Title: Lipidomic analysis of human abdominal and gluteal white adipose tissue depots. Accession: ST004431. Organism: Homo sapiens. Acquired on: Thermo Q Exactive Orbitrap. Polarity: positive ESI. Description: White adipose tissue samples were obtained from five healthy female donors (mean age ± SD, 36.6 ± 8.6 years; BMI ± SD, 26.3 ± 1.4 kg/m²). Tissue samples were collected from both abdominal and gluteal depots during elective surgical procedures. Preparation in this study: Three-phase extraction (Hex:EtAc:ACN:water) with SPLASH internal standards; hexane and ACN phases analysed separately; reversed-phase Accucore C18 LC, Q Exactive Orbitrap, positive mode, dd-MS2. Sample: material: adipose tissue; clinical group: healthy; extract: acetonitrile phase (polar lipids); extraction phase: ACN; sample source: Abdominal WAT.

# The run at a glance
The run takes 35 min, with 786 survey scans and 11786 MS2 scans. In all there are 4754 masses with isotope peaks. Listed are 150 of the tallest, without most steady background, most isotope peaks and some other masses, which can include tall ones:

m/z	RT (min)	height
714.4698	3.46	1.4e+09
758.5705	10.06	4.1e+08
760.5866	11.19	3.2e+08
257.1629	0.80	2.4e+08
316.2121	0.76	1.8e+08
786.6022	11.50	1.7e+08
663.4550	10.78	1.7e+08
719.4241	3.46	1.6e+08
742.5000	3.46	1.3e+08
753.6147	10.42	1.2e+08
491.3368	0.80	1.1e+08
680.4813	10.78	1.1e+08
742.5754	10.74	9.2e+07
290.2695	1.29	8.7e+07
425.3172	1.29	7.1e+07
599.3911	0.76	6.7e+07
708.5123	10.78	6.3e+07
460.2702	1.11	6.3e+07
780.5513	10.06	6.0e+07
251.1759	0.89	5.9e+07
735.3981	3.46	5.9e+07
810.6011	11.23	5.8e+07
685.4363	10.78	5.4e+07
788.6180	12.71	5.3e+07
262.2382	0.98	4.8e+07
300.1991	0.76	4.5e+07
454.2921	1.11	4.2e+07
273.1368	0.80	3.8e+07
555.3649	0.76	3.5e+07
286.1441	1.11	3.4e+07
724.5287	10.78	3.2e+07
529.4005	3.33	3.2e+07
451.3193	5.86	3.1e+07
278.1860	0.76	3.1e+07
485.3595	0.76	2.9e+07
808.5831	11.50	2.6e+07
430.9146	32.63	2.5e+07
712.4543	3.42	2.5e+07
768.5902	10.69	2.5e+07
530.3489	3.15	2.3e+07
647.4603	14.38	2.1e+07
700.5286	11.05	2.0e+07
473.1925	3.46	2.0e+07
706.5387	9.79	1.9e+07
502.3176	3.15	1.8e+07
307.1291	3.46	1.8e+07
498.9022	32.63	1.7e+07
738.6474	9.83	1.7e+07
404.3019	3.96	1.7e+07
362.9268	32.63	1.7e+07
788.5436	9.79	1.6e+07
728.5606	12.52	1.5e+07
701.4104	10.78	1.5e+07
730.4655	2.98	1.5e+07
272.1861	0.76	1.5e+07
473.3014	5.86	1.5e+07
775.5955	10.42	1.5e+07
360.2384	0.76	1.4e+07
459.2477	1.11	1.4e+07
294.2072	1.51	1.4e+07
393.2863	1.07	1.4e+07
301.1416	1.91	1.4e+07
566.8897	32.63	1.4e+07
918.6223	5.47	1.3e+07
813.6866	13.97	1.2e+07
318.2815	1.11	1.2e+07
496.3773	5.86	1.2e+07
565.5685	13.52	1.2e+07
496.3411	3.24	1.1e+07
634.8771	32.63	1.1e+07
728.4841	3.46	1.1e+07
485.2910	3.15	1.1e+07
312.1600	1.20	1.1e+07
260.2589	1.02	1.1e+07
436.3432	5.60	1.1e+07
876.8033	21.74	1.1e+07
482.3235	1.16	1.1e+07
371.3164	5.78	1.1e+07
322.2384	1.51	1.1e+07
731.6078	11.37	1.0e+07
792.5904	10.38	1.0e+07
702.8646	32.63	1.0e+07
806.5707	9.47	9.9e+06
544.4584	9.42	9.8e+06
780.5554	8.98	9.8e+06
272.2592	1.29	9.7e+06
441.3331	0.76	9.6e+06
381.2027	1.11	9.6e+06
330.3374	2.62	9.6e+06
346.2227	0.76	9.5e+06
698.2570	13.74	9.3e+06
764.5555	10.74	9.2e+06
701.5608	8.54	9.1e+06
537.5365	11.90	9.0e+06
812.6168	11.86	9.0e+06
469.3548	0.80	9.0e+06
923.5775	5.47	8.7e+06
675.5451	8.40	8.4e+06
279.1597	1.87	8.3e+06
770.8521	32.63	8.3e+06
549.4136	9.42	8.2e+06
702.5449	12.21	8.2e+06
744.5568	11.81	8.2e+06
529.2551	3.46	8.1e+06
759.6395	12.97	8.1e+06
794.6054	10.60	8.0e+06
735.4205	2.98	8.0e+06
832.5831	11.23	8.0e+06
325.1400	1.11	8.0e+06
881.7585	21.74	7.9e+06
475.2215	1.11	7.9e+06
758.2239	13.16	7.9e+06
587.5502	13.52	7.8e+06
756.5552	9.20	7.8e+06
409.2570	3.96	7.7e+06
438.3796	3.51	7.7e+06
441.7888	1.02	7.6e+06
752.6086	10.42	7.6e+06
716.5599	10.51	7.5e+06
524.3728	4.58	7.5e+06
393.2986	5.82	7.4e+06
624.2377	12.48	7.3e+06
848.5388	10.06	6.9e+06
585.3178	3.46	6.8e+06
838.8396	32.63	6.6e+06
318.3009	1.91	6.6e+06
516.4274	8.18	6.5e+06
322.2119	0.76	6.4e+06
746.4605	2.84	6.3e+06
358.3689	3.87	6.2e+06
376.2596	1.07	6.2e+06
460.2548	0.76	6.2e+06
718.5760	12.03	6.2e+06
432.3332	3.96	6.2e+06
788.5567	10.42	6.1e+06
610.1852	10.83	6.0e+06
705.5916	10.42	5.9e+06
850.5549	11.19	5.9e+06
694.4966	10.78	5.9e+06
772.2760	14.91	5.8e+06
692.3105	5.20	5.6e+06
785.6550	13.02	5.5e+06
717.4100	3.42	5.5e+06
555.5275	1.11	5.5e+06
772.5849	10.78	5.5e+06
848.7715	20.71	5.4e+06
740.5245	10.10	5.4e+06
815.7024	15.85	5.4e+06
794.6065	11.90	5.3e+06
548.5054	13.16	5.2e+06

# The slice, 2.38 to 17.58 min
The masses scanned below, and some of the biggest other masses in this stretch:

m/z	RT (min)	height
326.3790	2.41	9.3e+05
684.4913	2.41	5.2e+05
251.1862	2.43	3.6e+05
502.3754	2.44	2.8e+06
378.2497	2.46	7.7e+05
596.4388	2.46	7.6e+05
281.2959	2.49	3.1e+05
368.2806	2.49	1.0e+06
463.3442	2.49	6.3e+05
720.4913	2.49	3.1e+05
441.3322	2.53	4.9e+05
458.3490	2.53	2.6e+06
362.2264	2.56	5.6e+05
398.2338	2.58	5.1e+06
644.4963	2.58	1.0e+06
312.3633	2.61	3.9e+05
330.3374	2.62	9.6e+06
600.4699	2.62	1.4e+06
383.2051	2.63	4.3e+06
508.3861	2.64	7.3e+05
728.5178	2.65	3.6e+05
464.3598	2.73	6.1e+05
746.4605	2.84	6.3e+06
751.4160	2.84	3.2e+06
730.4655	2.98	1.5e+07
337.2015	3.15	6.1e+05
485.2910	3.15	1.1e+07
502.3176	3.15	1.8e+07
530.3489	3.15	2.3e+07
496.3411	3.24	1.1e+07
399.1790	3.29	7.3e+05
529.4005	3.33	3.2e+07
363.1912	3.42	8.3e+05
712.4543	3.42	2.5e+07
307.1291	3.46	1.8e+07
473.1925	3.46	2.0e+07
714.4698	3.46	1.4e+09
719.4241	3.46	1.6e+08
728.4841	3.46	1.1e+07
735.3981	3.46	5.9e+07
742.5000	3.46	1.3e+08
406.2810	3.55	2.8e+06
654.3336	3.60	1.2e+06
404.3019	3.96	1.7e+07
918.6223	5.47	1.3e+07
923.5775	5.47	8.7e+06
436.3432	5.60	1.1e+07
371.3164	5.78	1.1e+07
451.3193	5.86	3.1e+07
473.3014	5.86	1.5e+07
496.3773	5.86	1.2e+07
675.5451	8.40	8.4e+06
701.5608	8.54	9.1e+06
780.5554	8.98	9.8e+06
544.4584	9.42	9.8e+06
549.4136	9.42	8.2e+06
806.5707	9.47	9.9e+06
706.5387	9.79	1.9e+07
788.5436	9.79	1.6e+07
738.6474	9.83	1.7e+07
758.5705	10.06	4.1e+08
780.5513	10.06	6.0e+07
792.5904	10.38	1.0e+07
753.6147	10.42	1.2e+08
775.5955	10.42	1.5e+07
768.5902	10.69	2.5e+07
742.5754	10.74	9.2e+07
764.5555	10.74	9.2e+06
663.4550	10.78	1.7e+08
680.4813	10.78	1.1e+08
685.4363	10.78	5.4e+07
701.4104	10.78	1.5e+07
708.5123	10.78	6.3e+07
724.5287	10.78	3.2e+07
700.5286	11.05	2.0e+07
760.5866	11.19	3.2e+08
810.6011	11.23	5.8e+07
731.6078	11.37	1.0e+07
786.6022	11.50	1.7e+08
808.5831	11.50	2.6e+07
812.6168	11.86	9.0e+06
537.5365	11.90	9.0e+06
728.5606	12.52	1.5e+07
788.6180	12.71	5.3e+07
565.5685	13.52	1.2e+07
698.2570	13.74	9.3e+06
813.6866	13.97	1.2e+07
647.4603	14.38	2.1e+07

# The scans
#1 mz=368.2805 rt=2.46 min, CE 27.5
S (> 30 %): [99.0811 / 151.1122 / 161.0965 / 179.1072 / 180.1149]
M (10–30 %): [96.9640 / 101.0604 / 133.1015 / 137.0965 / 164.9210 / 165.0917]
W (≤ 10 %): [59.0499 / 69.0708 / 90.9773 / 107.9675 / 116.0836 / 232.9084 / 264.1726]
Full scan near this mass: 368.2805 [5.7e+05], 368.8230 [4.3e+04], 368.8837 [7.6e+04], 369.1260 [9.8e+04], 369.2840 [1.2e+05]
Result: Best ion formula, uncertain: C21H38NO4+.
Peak assignments:
59.0499 = C3H7O+
69.0708 = C5H9+
99.0811 = C6H11O+
101.0604 = C5H9O2+
133.1015 = C10H13+
137.0965 = C9H13O+
151.1122 = C10H15O+
161.0965 = C11H13O+
165.0917 = C10H13O2+
179.1072 = C11H15O2+
180.1149 = C11H16O2+•

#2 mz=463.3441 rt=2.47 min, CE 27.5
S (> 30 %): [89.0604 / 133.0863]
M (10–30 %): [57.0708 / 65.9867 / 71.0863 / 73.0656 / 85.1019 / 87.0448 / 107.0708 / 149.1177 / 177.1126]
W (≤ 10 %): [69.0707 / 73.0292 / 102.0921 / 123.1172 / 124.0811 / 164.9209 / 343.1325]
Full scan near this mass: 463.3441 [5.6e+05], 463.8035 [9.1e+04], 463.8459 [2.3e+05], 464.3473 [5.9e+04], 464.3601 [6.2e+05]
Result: Likely multiply charged ion. Another ion of the same compound would help confirm this.

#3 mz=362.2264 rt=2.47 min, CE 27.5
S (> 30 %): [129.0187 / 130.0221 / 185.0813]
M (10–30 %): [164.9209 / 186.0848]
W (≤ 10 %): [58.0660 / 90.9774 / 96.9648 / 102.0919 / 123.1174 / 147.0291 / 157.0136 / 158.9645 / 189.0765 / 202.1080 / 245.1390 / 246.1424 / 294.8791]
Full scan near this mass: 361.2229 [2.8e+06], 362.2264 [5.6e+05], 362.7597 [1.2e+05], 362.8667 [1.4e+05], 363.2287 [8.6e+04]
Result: [M+H]+ of C18H32O7, probably Tributyl citrate, CCCCOC(=O)CC(O)(CC(=O)OCCCC)C(=O)OCCCC. Likely class: Carboxylic acids and derivatives. What was isolated is the M+1 isotope of that ion.

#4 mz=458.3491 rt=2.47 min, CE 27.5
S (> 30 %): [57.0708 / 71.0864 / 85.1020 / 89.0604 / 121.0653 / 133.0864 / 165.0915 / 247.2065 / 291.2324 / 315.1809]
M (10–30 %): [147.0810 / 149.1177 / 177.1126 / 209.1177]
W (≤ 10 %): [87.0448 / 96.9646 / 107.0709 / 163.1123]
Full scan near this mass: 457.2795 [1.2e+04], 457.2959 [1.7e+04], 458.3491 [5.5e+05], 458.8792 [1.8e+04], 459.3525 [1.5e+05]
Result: C25H48NO6+; most likely C25H44O6 as [M+NH4]+. No structure assigned. Likely class: Benzene and substituted derivatives.
Ranked candidates for C25H44O6 [M+NH4]+:
CCCCCCC(C)(C)c1ccc(OCCOCCOCCOCCOCCO)cc1, p=0.28
CCCCCCCCCc1ccc(OCCOCCOCCOCCOCCO)cc1, p=0.14
other, p=0.58
Peak assignments:
57.0708 = C4H9+
71.0864 = C5H11+
85.1020 = C6H13+
87.0448 = C4H7O2+
107.0709 = C4H11O3+
121.0653 = C8H9O+
147.0810 = C10H11O+
149.1177 = C7H17O3+
163.1123 = C11H15O+
165.0915 = C10H13O2+
209.1177 = C12H17O3+
247.2065 = C17H27O+
315.1809 = C16H27O6+

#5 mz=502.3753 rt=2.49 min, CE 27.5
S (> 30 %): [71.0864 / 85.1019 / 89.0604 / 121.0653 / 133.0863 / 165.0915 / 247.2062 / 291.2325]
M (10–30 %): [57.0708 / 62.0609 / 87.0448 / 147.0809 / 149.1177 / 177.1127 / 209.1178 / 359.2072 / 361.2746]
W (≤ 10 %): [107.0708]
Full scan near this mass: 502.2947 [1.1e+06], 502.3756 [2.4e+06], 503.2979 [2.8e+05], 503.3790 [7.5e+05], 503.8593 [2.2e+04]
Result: C27H52NO7+; most likely C27H48O7 as [M+NH4]+. No structure assigned. Likely class: Benzene and substituted derivatives.
Ranked candidates for C27H48O7 [M+NH4]+:
CCCCCCC(C)(C)c1ccc(OCCOCCOCCOCCOCCOCCO)cc1, p=0.21
CCCCCCCCCc1ccc(OCCOCCOCCOCCOCCOCCO)cc1, p=0.14
other, p=0.65
Peak assignments:
57.0708 = C4H9+
71.0864 = C5H11+
85.1019 = C6H13+
87.0448 = C4H7O2+
107.0708 = C4H11O3+
121.0653 = C8H9O+
147.0809 = C10H11O+
149.1177 = C7H17O3+
165.0915 = C10H13O2+
209.1178 = C12H17O3+
247.2062 = C17H27O+
359.2072 = C18H31O7+

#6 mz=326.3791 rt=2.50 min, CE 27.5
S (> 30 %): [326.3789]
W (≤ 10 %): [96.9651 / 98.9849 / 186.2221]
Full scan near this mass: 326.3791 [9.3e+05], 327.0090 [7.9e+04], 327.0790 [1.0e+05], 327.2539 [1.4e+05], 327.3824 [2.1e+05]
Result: Best ion formula, uncertain: C22H48N+.

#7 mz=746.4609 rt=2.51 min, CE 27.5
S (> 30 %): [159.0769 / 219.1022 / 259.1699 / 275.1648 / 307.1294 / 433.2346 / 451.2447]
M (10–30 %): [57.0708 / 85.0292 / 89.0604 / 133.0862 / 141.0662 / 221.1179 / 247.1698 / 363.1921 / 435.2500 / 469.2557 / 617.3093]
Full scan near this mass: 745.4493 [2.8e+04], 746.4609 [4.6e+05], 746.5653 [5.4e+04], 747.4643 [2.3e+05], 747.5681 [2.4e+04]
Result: Best ion formula, uncertain: C40H64N3O10+.
Peak assignments:
57.0708 = C4H9+
85.0292 = C4H5O2+
141.0662 = C6H9N2O2+
159.0769 = C6H11N2O3+
219.1022 = C13H15O3+
221.1179 = C13H17O3+
247.1698 = C16H23O2+
259.1699 = C17H23O2+
275.1648 = C17H23O3+
307.1294 = C15H19N2O5+
363.1921 = C19H27N2O5+
433.2346 = C23H33N2O6+
435.2500 = C23H35N2O6+
451.2447 = C23H35N2O7+
469.2557 = C23H37N2O8+
617.3093 = C32H45N2O10+

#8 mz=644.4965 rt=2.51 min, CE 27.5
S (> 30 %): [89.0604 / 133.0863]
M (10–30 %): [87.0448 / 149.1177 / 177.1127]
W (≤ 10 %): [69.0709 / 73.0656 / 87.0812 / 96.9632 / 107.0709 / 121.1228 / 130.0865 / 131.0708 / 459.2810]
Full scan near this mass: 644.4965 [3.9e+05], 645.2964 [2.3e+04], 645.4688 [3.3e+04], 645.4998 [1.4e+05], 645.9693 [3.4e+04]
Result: [M+NH4]+ of C32H66O11; a weak lead is CCCCCCCCCCCCOCCOCCOCCOCCOCCOCCOCCOCCOCCOCCO or something close to it. Likely class: Organooxygen compounds.
Peak assignments:
69.0709 = C5H9+
87.0448 = C4H7O2+
87.0812 = C5H11O+
89.0604 = C4H9O2+
107.0709 = C4H11O3+
133.0863 = C6H13O3+
149.1177 = C7H17O3+
177.1127 = C8H17O4+

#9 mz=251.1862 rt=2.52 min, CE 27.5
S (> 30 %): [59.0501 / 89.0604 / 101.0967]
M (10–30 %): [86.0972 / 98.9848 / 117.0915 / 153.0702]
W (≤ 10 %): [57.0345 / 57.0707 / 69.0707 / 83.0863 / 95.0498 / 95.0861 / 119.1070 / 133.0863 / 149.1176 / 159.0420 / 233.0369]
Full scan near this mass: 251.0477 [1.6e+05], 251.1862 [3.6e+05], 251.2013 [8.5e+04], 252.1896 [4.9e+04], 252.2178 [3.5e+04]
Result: Small ions: 149.1176 C7H17O3+, 133.0863 C6H13O3+, 119.1070 C6H15O2+, 117.0915 C6H13O2+, 101.0967 C6H13O+, 89.0604 C4H9O2+, 86.0972 C5H12N+.

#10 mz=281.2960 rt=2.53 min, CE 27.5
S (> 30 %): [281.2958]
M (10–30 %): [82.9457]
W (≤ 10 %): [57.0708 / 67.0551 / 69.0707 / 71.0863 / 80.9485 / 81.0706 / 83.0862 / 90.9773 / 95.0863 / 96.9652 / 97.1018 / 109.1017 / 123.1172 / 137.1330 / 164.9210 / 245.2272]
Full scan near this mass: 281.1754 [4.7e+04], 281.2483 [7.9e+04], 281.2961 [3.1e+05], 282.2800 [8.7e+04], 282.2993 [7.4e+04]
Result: Small ions: 137.1330 C10H17+, 123.1172 C9H15+, 109.1017 C8H13+, 97.1018 C7H13+, 83.0862 C6H11+.

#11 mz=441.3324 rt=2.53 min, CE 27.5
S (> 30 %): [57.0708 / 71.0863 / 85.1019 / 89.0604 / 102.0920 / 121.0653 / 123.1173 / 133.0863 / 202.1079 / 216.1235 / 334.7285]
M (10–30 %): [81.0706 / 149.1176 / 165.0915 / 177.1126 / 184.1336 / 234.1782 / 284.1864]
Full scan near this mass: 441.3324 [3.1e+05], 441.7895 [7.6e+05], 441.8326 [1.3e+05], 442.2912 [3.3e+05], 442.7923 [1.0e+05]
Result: Candidate ion formulas, none certain: C24H45N2O5+, score 0.22. Small ions: 165.0915 C10H13O2+, 149.1176 C7H17O3+, 133.0863 C6H13O3+, 123.1173 C9H15+, 121.0653 C8H9O+, 102.0920 C5H12NO+, 89.0604 C4H9O2+, 85.1019 C6H13+. The spectrum may be mixed.

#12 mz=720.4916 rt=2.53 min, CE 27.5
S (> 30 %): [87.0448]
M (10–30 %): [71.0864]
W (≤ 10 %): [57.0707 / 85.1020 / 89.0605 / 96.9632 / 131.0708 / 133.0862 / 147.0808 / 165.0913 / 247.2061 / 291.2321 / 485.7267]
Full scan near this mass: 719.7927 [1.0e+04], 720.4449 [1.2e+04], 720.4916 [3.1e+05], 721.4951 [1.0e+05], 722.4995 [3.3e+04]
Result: [M+NH4]+ of C37H66O12, probably CCCCCCCCCc1ccc(OCCOCCOCCOCCOCCOCCOCCOCCOCCOCCOC(C)=O)cc1.
Ranked candidates for C37H66O12 [M+NH4]+:
CCCCCCCCCc1ccc(OCCOCCOCCOCCOCCOCCOCCOCCOCCOCCOC(C)=O)cc1, p=0.73
other, p=0.27
Peak assignments:
57.0707 = C4H9+ (*CCCC)
71.0864 = C5H11+ (*CCCCC)
85.1020 = C6H13+ (*CCCCCC)
87.0448 = C4H7O2+ (*CCOC(C)=O)
131.0708 = C6H11O3+ (*CCOCCOC(C)=O)
147.0808 = C10H11O+
247.2061 = C17H27O+ (*CCOc1ccc(CCCCCCCCC)cc1)
291.2321 = C19H31O2+ (*CCOCCOc1ccc(CCCCCCCCC)cc1)

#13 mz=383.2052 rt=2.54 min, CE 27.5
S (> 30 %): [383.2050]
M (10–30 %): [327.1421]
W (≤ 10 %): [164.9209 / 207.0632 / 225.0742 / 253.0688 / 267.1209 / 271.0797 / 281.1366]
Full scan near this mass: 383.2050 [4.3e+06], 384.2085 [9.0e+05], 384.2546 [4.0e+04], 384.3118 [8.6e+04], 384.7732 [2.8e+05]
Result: [M+Na]+ of C18H32O7, probably Tributyl citrate, CCCCOC(=O)CC(O)(CC(=O)OCCCC)C(=O)OCCCC. Likely class: Carboxylic acids and derivatives.
Ranked candidates for C18H32O7 [M+Na]+:
Tributyl citrate, CCCCOC(=O)CC(O)(CC(=O)OCCCC)C(=O)OCCCC, p=0.88
tris(2-methylpropyl) 2-hydroxypropane-1,2,3-tricarboxylate, CC(C)COC(=O)CC(O)(CC(=O)OCC(C)C)C(=O)OCC(C)C, p=0.06
other, p=0.06
Peak assignments:
207.0632 = C9H12NaO4+
253.0688 = C10H14NaO6+
267.1209 = C12H20NaO5+
281.1366 = C13H22NaO5+
327.1421 = C14H24NaO7+
383.2050 = C18H32NaO7+ (precursor)

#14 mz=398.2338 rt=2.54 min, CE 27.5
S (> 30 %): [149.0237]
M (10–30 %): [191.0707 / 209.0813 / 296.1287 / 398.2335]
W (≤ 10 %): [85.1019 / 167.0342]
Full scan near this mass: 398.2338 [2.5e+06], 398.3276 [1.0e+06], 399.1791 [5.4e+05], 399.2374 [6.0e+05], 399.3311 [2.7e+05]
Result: [M+H]+ of C24H31NO4; best candidate, uncertain: Diethylamino hydroxybenzoyl hexyl benzoate, CCCCCCOC(=O)c1ccccc1C(=O)c1ccc(N(CC)CC)cc1O. Likely class: Benzene and substituted derivatives.
Ranked candidates for C24H31NO4 [M+H]+:
Diethylamino hydroxybenzoyl hexyl benzoate, CCCCCCOC(=O)c1ccccc1C(=O)c1ccc(N(CC)CC)cc1O, p=0.62
hexyl 2-[3-(diethylamino)-2-hydroxybenzoyl]benzoate, CCCCCCOC(=O)c1ccccc1C(=O)c1cccc(N(CC)CC)c1O, p=0.04
other, p=0.34
Peak assignments:
85.1019 = C6H13+
149.0237 = C8H5O3+
167.0342 = C8H7O4+
191.0707 = C11H11O3+
209.0813 = C11H13O4+
296.1287 = C18H18NO3+
398.2335 = C24H32NO4+ (precursor)

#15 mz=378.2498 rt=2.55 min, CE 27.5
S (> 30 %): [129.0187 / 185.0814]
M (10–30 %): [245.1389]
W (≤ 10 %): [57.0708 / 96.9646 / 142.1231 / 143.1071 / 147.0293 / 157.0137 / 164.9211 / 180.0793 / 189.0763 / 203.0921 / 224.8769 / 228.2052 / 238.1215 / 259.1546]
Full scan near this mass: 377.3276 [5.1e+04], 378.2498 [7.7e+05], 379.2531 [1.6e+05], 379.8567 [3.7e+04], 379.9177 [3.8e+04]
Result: [M+NH4]+ of C18H32O7, probably Tributyl citrate, CCCCOC(=O)CC(O)(CC(=O)OCCCC)C(=O)OCCCC. Likely class: Carboxylic acids and derivatives.
Ranked candidates for C18H32O7 [M+NH4]+:
Tributyl citrate, CCCCOC(=O)CC(O)(CC(=O)OCCCC)C(=O)OCCCC, p=0.72
tris(2-methylpropyl) 2-hydroxypropane-1,2,3-tricarboxylate, CC(C)COC(=O)CC(O)(CC(=O)OCC(C)C)C(=O)OCC(C)C, p=0.05
dibutyl 2-(1-butylperoxyethenyl)-2-hydroxybutanedioate, C=C(OOCCCC)C(O)(CC(=O)OCCCC)C(=O)OCCCC, p=0.03
other, p=0.20
Peak assignments:
57.0708 = C4H9+ (*CCCC)
129.0187 = C5H5O4+
157.0137 = C6H5O5+
185.0814 = C9H13O4+
245.1389 = C12H21O5+ (*C(O)(CC(=O)OCCCC)C(=O)OCCCC)
259.1546 = C13H23O5+

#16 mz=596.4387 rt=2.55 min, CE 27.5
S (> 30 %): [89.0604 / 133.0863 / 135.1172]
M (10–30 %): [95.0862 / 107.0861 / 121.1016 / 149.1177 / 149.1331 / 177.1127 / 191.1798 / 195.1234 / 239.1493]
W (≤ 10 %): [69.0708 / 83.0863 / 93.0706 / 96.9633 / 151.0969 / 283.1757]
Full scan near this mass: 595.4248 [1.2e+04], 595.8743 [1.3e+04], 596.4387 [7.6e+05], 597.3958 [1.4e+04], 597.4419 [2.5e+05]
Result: Best ion formula, uncertain: C30H62NO10+.
Peak assignments:
69.0708 = C5H9+
83.0863 = C6H11+
89.0604 = C4H9O2+
93.0706 = C7H9+
95.0862 = C7H11+
107.0861 = C8H11+
121.1016 = C9H13+
133.0863 = C6H13O3+
135.1172 = C10H15+
149.1177 = C7H17O3+
149.1331 = C11H17+
151.0969 = C6H15O4+
177.1127 = C8H17O4+
191.1798 = C14H23+
195.1234 = C8H19O5+
239.1493 = C10H23O6+
283.1757 = C12H27O7+

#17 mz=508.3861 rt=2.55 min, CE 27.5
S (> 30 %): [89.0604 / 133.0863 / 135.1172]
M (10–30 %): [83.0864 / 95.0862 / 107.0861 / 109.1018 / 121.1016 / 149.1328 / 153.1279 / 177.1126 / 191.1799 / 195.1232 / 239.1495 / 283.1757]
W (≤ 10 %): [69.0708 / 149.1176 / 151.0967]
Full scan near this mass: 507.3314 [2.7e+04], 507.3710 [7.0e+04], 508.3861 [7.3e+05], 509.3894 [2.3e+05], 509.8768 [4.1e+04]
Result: C26H54NO8+; most likely C26H50O8 as [M+NH4]+. No structure assigned.
Peak assignments:
69.0708 = C5H9+
83.0864 = C6H11+
89.0604 = C4H9O2+
95.0862 = C7H11+
107.0861 = C8H11+
109.1018 = C8H13+
121.1016 = C9H13+
133.0863 = C6H13O3+
135.1172 = C10H15+
149.1176 = C7H17O3+
149.1328 = C11H17+
151.0967 = C6H15O4+
153.1279 = C10H17O+
177.1126 = C8H17O4+
191.1799 = C14H23+
195.1232 = C8H19O5+
239.1495 = C10H23O6+
283.1757 = C12H27O7+

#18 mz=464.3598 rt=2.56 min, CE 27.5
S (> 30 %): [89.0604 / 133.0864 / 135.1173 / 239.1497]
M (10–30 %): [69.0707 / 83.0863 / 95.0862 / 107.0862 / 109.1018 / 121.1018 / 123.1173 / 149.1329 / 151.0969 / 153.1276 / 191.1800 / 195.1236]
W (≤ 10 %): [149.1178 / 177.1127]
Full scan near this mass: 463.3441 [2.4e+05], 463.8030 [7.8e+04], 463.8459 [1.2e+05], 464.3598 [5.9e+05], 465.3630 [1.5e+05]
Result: Best ion formula, uncertain: C24H50NO7+. This spectrum alone may not be enough to confirm it.
Ranked candidates for C24H46O7 [M+NH4]+:
Tetraethylene glycol di(2-ethylhexanoate), CCCCC(CC)C(=O)OCCOCCOCCOCCOC(=O)C(CC)CCCC, p=0.48
2-[2-[2-(2-octanoyloxyethoxy)ethoxy]ethoxy]ethyl octanoate, CCCCCCCC(=O)OCCOCCOCCOCCOC(=O)CCCCCCC, p=0.03
other, p=0.49
Peak assignments:
69.0707 = C5H9+
83.0863 = C6H11+
95.0862 = C7H11+
107.0862 = C8H11+
109.1018 = C8H13+
121.1018 = C9H13+
123.1173 = C9H15+
135.1173 = C10H15+
149.1178 = C7H17O3+
149.1329 = C11H17+
151.0969 = C6H15O4+
153.1276 = C10H17O+
191.1800 = C14H23+
195.1236 = C8H19O5+
239.1497 = C10H23O6+

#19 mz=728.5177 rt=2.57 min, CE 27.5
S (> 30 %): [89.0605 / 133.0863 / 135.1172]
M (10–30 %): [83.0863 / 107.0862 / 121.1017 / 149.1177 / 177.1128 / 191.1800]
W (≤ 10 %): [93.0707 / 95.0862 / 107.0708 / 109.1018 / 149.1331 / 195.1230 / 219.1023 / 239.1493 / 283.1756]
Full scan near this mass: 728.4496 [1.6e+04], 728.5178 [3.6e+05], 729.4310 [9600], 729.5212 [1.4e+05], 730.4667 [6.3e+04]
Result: Best ion formula, uncertain: C36H74NO13+. This spectrum alone may not be enough to confirm it.
Ranked candidates for C36H70O13 [M+NH4]+:
CCCCCCCCCC(=O)OCCOCCOCCOCCOCCOCCOCCOCCOCCOCCOC(=O)CCCCC, p=0.12
CCCCC(CC)C(=O)OCCOCCOCCOCCOCCOCCOCCOCCOCCOCCOC(=O)C(CC)CCCC, p=0.08
CCCCCCCC(=O)OCCOCCOCCOCCOCCOCCOCCOCCOCCOCCOC(=O)C(CC)CCCC, p=0.04
other, p=0.76
Peak assignments:
83.0863 = C6H11+
89.0605 = C4H9O2+
93.0707 = C7H9+
95.0862 = C7H11+
107.0708 = C4H11O3+
107.0862 = C8H11+
109.1018 = C8H13+
121.1017 = C9H13+
133.0863 = C6H13O3+
135.1172 = C10H15+
149.1177 = C7H17O3+
149.1331 = C11H17+
177.1128 = C8H17O4+
191.1800 = C14H23+
195.1230 = C8H19O5+
219.1023 = C13H15O3+
239.1493 = C10H23O6+
283.1756 = C12H27O7+

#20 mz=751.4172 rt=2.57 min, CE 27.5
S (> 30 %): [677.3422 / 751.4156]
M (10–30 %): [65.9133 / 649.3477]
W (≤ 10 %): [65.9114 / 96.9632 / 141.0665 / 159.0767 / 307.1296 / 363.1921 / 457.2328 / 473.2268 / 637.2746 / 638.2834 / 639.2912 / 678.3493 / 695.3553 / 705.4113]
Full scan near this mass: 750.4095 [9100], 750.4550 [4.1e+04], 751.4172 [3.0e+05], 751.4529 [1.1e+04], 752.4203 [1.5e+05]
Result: Precursor loses CH2O2 to 705.4113. Small ions: 159.0767 C6H11N2O3+, 141.0665 C6H9N2O2+.

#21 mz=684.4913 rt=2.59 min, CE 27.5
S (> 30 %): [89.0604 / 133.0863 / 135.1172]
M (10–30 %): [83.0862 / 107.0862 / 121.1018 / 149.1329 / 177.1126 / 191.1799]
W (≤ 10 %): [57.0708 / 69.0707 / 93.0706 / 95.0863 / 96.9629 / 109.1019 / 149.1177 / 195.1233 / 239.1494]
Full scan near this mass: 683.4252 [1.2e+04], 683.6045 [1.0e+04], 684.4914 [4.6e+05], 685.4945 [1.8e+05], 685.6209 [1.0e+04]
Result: C34H70NO12+; most likely C34H66O12 as [M+NH4]+. No structure assigned.
Ranked candidates for C34H66O12 [M+NH4]+:
CC(C)CC(C)(C#CC(C)(CC(C)C)OCCOCCOCCOCCOCCO)OCCOCCOCCOCCOCCO, p=0.35
other, p=0.65
Peak assignments:
57.0708 = C4H9+
69.0707 = C5H9+
83.0862 = C6H11+
89.0604 = C4H9O2+
93.0706 = C7H9+
95.0863 = C7H11+
107.0862 = C8H11+
109.1019 = C8H13+
121.1018 = C9H13+
133.0863 = C6H13O3+
135.1172 = C10H15+
149.1177 = C7H17O3+
149.1329 = C11H17+
177.1126 = C8H17O4+
191.1799 = C14H23+
195.1233 = C8H19O5+
239.1494 = C10H23O6+

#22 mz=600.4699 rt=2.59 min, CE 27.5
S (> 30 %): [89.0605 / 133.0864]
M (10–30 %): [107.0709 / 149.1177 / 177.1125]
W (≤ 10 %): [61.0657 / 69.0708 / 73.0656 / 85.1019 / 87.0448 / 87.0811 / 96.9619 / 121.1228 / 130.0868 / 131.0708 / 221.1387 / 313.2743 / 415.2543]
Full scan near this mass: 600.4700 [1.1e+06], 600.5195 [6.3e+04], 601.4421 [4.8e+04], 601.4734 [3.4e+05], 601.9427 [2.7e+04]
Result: Likely Polidocanol, CCCCCCCCCCCCOCCOCCOCCOCCOCCOCCOCCOCCOCCO or a close isomer (C30H62O10, [M+NH4]+). Likely class: Organooxygen compounds.
Peak assignments:
69.0708 = C5H9+
87.0448 = C4H7O2+
87.0811 = C5H11O+
89.0605 = C4H9O2+
107.0709 = C4H11O3+
133.0864 = C6H13O3+
149.1177 = C7H17O3+
177.1125 = C8H17O4+

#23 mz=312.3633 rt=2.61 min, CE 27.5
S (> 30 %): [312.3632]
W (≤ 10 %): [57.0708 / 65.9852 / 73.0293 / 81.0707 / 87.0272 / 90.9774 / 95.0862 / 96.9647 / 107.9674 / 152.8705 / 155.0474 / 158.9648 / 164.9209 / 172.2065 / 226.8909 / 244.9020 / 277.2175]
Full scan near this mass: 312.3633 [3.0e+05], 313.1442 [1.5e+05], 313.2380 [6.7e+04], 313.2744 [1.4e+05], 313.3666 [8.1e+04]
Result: Small ions: 172.2065 C11H26N+, 95.0862 C7H11+.

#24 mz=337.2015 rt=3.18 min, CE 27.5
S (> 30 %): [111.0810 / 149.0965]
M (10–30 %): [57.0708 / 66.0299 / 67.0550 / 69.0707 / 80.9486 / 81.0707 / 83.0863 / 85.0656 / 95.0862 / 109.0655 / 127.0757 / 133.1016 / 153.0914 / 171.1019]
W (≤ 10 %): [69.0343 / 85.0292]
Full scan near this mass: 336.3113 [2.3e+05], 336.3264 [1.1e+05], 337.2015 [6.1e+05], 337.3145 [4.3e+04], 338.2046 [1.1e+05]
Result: C19H29O5+; most likely C19H28O5 as [M+H]+. No structure assigned.
Peak assignments:
57.0708 = C4H9+
67.0550 = C5H7+
69.0343 = C4H5O+
69.0707 = C5H9+
81.0707 = C6H9+
83.0863 = C6H11+
85.0292 = C4H5O2+
85.0656 = C5H9O+
95.0862 = C7H11+
109.0655 = C7H9O+
111.0810 = C7H11O+
127.0757 = C7H11O2+
133.1016 = C10H13+
149.0965 = C10H13O+
153.0914 = C9H13O2+
171.1019 = C9H15O3+

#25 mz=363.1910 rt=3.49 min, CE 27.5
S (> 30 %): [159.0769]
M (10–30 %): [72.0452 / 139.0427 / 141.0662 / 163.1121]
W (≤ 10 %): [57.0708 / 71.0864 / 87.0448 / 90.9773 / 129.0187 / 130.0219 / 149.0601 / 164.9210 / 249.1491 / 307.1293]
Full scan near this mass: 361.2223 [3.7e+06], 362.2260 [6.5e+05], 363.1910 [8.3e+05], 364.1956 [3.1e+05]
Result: Best ion formula, uncertain: C19H27N2O5+. Possibly formed in the source.
Peak assignments:
72.0452 = C3H6NO+
129.0187 = C5H5O4+
141.0662 = C6H9N2O2+
159.0769 = C6H11N2O3+
163.1121 = C11H15O+

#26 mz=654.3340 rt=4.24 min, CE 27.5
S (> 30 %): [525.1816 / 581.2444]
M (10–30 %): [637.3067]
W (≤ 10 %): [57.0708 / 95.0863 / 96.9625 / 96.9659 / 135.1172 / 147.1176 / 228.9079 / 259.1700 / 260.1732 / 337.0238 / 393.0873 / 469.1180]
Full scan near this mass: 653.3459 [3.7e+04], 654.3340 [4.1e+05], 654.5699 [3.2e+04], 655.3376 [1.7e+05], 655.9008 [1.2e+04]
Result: Best ion formula, uncertain: C33H54NO8P2+.
Ranked candidates for C33H50O8P2 [M+NH4]+:
CC(C)(C)c1ccc(OP2(=O)OCC3(CO2)COP(=O)(Oc2ccc(C(C)(C)C)cc2C(C)(C)C)OC3)c(C(C)(C)C)c1, p=0.29
other, p=0.71
Peak assignments:
57.0708 = C4H9+
259.1700 = C17H23O2+
337.0238 = C11H15O8P2+
393.0873 = C15H23O8P2+
469.1180 = C21H27O8P2+
525.1816 = C25H35O8P2+
581.2444 = C29H43O8P2+
637.3067 = C33H51O8P2+

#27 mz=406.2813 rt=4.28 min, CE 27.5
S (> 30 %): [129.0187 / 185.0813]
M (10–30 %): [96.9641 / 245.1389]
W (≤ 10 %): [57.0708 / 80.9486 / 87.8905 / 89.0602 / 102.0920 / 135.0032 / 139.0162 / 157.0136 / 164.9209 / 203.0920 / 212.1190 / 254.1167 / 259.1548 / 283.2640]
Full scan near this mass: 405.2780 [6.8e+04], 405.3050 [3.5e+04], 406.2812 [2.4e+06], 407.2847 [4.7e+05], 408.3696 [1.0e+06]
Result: [M+NH4]+ of C20H36O7; a weak lead is CCCCCCOC(=O)C(O)(CC(=O)OCCCC)CC(=O)OCCCC or something close to it. Likely class: Carboxylic acids and derivatives.
Ranked candidates for C20H36O7 [M+NH4]+:
CCCCCCOC(=O)C(O)(CC(=O)OCCCC)CC(=O)OCCCC, p=0.41
CCCCCCOC(=O)CC(O)(CC(=O)OCCCC)C(=O)OCCCC (in silico), p=0.07
other, p=0.52
Peak assignments:
57.0708 = C4H9+
129.0187 = C5H5O4+
157.0136 = C6H5O5+
185.0813 = C9H13O4+
245.1389 = C12H21O5+
259.1548 = C13H23O5+

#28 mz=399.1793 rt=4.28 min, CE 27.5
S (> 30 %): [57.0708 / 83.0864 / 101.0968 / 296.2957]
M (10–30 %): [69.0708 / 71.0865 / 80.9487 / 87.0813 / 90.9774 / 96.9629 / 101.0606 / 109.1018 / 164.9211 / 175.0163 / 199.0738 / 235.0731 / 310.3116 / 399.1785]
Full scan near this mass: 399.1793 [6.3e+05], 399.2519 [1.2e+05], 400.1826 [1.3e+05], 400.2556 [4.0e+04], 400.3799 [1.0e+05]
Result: Composition C18H32KO7+; not identified further. Likely class: Carboxylic acids and derivatives. Another ion of the same compound would help confirm this.
Peak assignments:
57.0708 = C4H9+
69.0708 = C5H9+
71.0865 = C5H11+
83.0864 = C6H11+
87.0813 = C5H11O+
101.0606 = C5H9O2+
101.0968 = C6H13O+
109.1018 = C8H13+
175.0163 = C8H8KO2+
199.0738 = C8H16KO3+
235.0731 = C11H16KO3+
399.1785 = C18H32KO7+ (precursor)

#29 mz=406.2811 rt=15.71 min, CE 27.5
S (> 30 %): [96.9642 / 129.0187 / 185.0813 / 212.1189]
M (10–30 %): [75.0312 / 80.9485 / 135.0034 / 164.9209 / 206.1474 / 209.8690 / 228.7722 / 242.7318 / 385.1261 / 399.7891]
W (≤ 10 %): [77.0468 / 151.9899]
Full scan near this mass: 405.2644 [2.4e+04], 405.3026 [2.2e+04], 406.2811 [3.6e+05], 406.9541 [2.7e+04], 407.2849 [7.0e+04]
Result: Composition C20H40NO7+; not identified further. A better scan would help confirm this. Some main peaks are unassigned, so the spectrum may be mixed.

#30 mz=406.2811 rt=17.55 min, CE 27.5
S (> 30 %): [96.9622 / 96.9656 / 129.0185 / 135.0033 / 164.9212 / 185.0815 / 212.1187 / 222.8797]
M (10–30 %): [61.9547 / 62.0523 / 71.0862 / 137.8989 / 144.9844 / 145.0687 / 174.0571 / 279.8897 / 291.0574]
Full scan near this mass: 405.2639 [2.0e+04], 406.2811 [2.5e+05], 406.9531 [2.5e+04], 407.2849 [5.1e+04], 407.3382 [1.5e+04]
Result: Best ion formula, uncertain: C20H40NO7+. This spectrum alone may not be enough to confirm it. Some main peaks are unassigned, so the spectrum may be mixed.

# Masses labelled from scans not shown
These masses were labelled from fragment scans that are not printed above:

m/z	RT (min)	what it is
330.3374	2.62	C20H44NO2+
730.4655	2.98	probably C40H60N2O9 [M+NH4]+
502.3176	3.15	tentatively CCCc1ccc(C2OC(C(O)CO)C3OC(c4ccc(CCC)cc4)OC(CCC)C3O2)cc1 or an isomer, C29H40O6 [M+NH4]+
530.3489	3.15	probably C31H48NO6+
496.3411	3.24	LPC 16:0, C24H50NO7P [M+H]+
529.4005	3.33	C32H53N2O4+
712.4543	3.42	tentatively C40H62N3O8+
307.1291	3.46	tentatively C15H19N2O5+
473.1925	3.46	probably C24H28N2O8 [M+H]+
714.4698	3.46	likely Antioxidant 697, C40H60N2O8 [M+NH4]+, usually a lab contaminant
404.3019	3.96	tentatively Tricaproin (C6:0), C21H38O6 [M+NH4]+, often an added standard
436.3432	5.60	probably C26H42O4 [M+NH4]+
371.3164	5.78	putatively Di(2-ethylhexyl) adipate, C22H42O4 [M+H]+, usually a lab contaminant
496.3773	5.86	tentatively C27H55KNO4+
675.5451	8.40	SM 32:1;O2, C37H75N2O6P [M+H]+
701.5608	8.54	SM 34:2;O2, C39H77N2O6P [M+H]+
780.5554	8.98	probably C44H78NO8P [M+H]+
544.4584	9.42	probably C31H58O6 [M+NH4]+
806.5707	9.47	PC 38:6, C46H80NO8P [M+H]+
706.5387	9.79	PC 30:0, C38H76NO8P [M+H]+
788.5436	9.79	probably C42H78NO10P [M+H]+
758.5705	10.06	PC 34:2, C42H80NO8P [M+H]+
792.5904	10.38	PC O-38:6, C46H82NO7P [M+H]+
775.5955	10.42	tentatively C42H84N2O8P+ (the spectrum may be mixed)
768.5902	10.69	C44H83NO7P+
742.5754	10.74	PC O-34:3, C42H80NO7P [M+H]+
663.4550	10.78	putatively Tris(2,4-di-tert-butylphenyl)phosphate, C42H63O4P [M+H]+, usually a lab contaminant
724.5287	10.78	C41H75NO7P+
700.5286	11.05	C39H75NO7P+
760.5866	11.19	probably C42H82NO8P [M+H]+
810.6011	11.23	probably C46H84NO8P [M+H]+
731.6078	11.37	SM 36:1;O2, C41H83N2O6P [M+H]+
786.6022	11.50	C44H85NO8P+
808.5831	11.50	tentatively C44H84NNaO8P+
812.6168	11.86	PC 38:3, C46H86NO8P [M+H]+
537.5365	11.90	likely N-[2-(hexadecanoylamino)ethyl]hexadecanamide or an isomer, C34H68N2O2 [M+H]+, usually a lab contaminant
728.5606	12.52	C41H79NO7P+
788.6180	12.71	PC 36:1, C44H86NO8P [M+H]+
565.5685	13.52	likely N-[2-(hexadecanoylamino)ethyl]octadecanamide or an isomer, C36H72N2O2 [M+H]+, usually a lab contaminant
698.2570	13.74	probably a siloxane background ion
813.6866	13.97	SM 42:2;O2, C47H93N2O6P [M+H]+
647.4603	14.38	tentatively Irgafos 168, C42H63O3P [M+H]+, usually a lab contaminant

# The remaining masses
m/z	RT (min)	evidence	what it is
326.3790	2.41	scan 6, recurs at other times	tentatively C22H48N+ (perhaps background, or a peak's tail)
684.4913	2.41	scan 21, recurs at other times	probably C34H66O12 [M+NH4]+ (perhaps background, or a peak's tail)
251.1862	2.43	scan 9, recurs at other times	unknown (perhaps background, or a peak's tail)
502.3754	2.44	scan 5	probably C27H48O7 [M+NH4]+, in a PEG-type series, so probably a contaminant
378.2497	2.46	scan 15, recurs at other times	likely Tributyl citrate, C18H32O7 [M+NH4]+, usually a lab contaminant (perhaps background, or a peak's tail)
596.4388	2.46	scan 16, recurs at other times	tentatively C30H62NO10+ (perhaps background, or a peak's tail)
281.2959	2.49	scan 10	unknown
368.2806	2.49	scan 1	tentatively C21H38NO4+
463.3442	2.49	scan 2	probably a multiply charged ion, in a PEG-type series, so probably a contaminant
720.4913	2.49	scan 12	likely CCCCCCCCCc1ccc(OCCOCCOCCOCCOCCOCCOCCOCCOCCOCCOC(C)=O)cc1, C37H66O12 [M+NH4]+, usually a lab contaminant
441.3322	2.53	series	likely a PEG-type polymer or detergent, in a series with steps of C2H4O
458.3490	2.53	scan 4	probably C25H44O6 [M+NH4]+, in a PEG-type series, so probably a contaminant
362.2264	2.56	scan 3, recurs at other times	perhaps an isotope peak of C18H33O7+ (perhaps background, or a peak's tail)
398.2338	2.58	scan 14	tentatively Diethylamino hydroxybenzoyl hexyl benzoate, C24H31NO4 [M+H]+
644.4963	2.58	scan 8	tentatively CCCCCCCCCCCCOCCOCCOCCOCCOCCOCCOCCOCCOCCOCCO or an isomer, C32H66O11 [M+NH4]+, usually a lab contaminant
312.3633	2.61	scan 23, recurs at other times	unknown (perhaps background, or a peak's tail)
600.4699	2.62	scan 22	likely Polidocanol or an isomer, C30H62O10 [M+NH4]+, usually a lab contaminant
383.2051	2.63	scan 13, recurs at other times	likely Tributyl citrate, C18H32O7 [M+Na]+, usually a lab contaminant (perhaps background, or a peak's tail)
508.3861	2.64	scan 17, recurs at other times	probably C26H50O8 [M+NH4]+ (perhaps background, or a peak's tail)
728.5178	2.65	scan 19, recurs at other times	tentatively C36H74NO13+ (perhaps background, or a peak's tail)
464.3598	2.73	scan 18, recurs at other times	tentatively C24H50NO7+ (perhaps background, or a peak's tail)
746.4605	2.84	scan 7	tentatively C40H64N3O10+
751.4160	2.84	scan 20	unknown
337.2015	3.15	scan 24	probably C19H28O5 [M+H]+
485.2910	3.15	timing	probably [M+H]+ of the molecule that gives 502.3176 (C29H40O6)
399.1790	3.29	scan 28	probably C18H32KO7+
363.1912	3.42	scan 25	tentatively C19H27N2O5+
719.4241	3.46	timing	probably [M+Na]+ of the molecule that gives 714.4698 (likely Antioxidant 697), usually a lab contaminant
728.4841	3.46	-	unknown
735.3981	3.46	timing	probably [M+K]+ of the molecule that gives 714.4698 (likely Antioxidant 697), usually a lab contaminant
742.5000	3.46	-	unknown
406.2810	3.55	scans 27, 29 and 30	tentatively CCCCCCOC(=O)C(O)(CC(=O)OCCCC)CC(=O)OCCCC or an isomer, C20H36O7 [M+NH4]+, usually a lab contaminant
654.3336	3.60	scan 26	tentatively C33H54NO8P2+
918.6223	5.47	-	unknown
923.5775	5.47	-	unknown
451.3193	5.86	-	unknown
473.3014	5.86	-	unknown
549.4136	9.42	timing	probably [M+Na]+ of the molecule that gives 544.4584 (C31H58O6)
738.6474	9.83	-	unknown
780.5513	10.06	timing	probably [M+Na]+ of the molecule that gives 758.5705 (PC 34:2)
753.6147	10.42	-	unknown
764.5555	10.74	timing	probably [M+Na]+ of the molecule that gives 742.5754 (PC O-34:3)
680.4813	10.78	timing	probably [M+NH4]+ of the molecule that gives 663.4550 (putatively Tris(2,4-di-tert-butylphenyl)phosphate), usually a lab contaminant
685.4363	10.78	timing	probably [M+Na]+ of the molecule that gives 663.4550 (putatively Tris(2,4-di-tert-butylphenyl)phosphate), usually a lab contaminant
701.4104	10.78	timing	probably [M+K]+ of the molecule that gives 663.4550 (putatively Tris(2,4-di-tert-butylphenyl)phosphate), usually a lab contaminant
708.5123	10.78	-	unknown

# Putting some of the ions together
- At 3.15 min, 2 masses probably come from one molecule, tentatively CCCc1ccc(C2OC(C(O)CO)C3OC(c4ccc(CCC)cc4)OC(CCC)C3O2)cc1 or an isomer (C29H40O6): 502.3176 [M+NH4]+ and 485.2910 [M+H]+.
- At 3.46 min, 3 masses probably come from one molecule, likely Antioxidant 697 (C40H60N2O8), usually a lab contaminant: 714.4698 [M+NH4]+, 719.4241 [M+Na]+ and 735.3981 [M+K]+.
- At 9.42 min, 2 masses probably come from one molecule, C31H58O6: 544.4584 [M+NH4]+ and 549.4136 [M+Na]+.
- At 10.06 min, 2 masses probably come from one molecule, PC 34:2 (C42H80NO8P): 758.5705 [M+H]+ and 780.5513 [M+Na]+.
- At 10.74 min, 2 masses probably come from one molecule, PC O-34:3 (C42H80NO7P): 742.5754 [M+H]+ and 764.5555 [M+Na]+.
- At 10.78 min, 4 masses probably come from one molecule, putatively Tris(2,4-di-tert-butylphenyl)phosphate (C42H63O4P), usually a lab contaminant: 663.4550 [M+H]+, 685.4363 [M+Na]+, 680.4813 [M+NH4]+ and 701.4104 [M+K]+.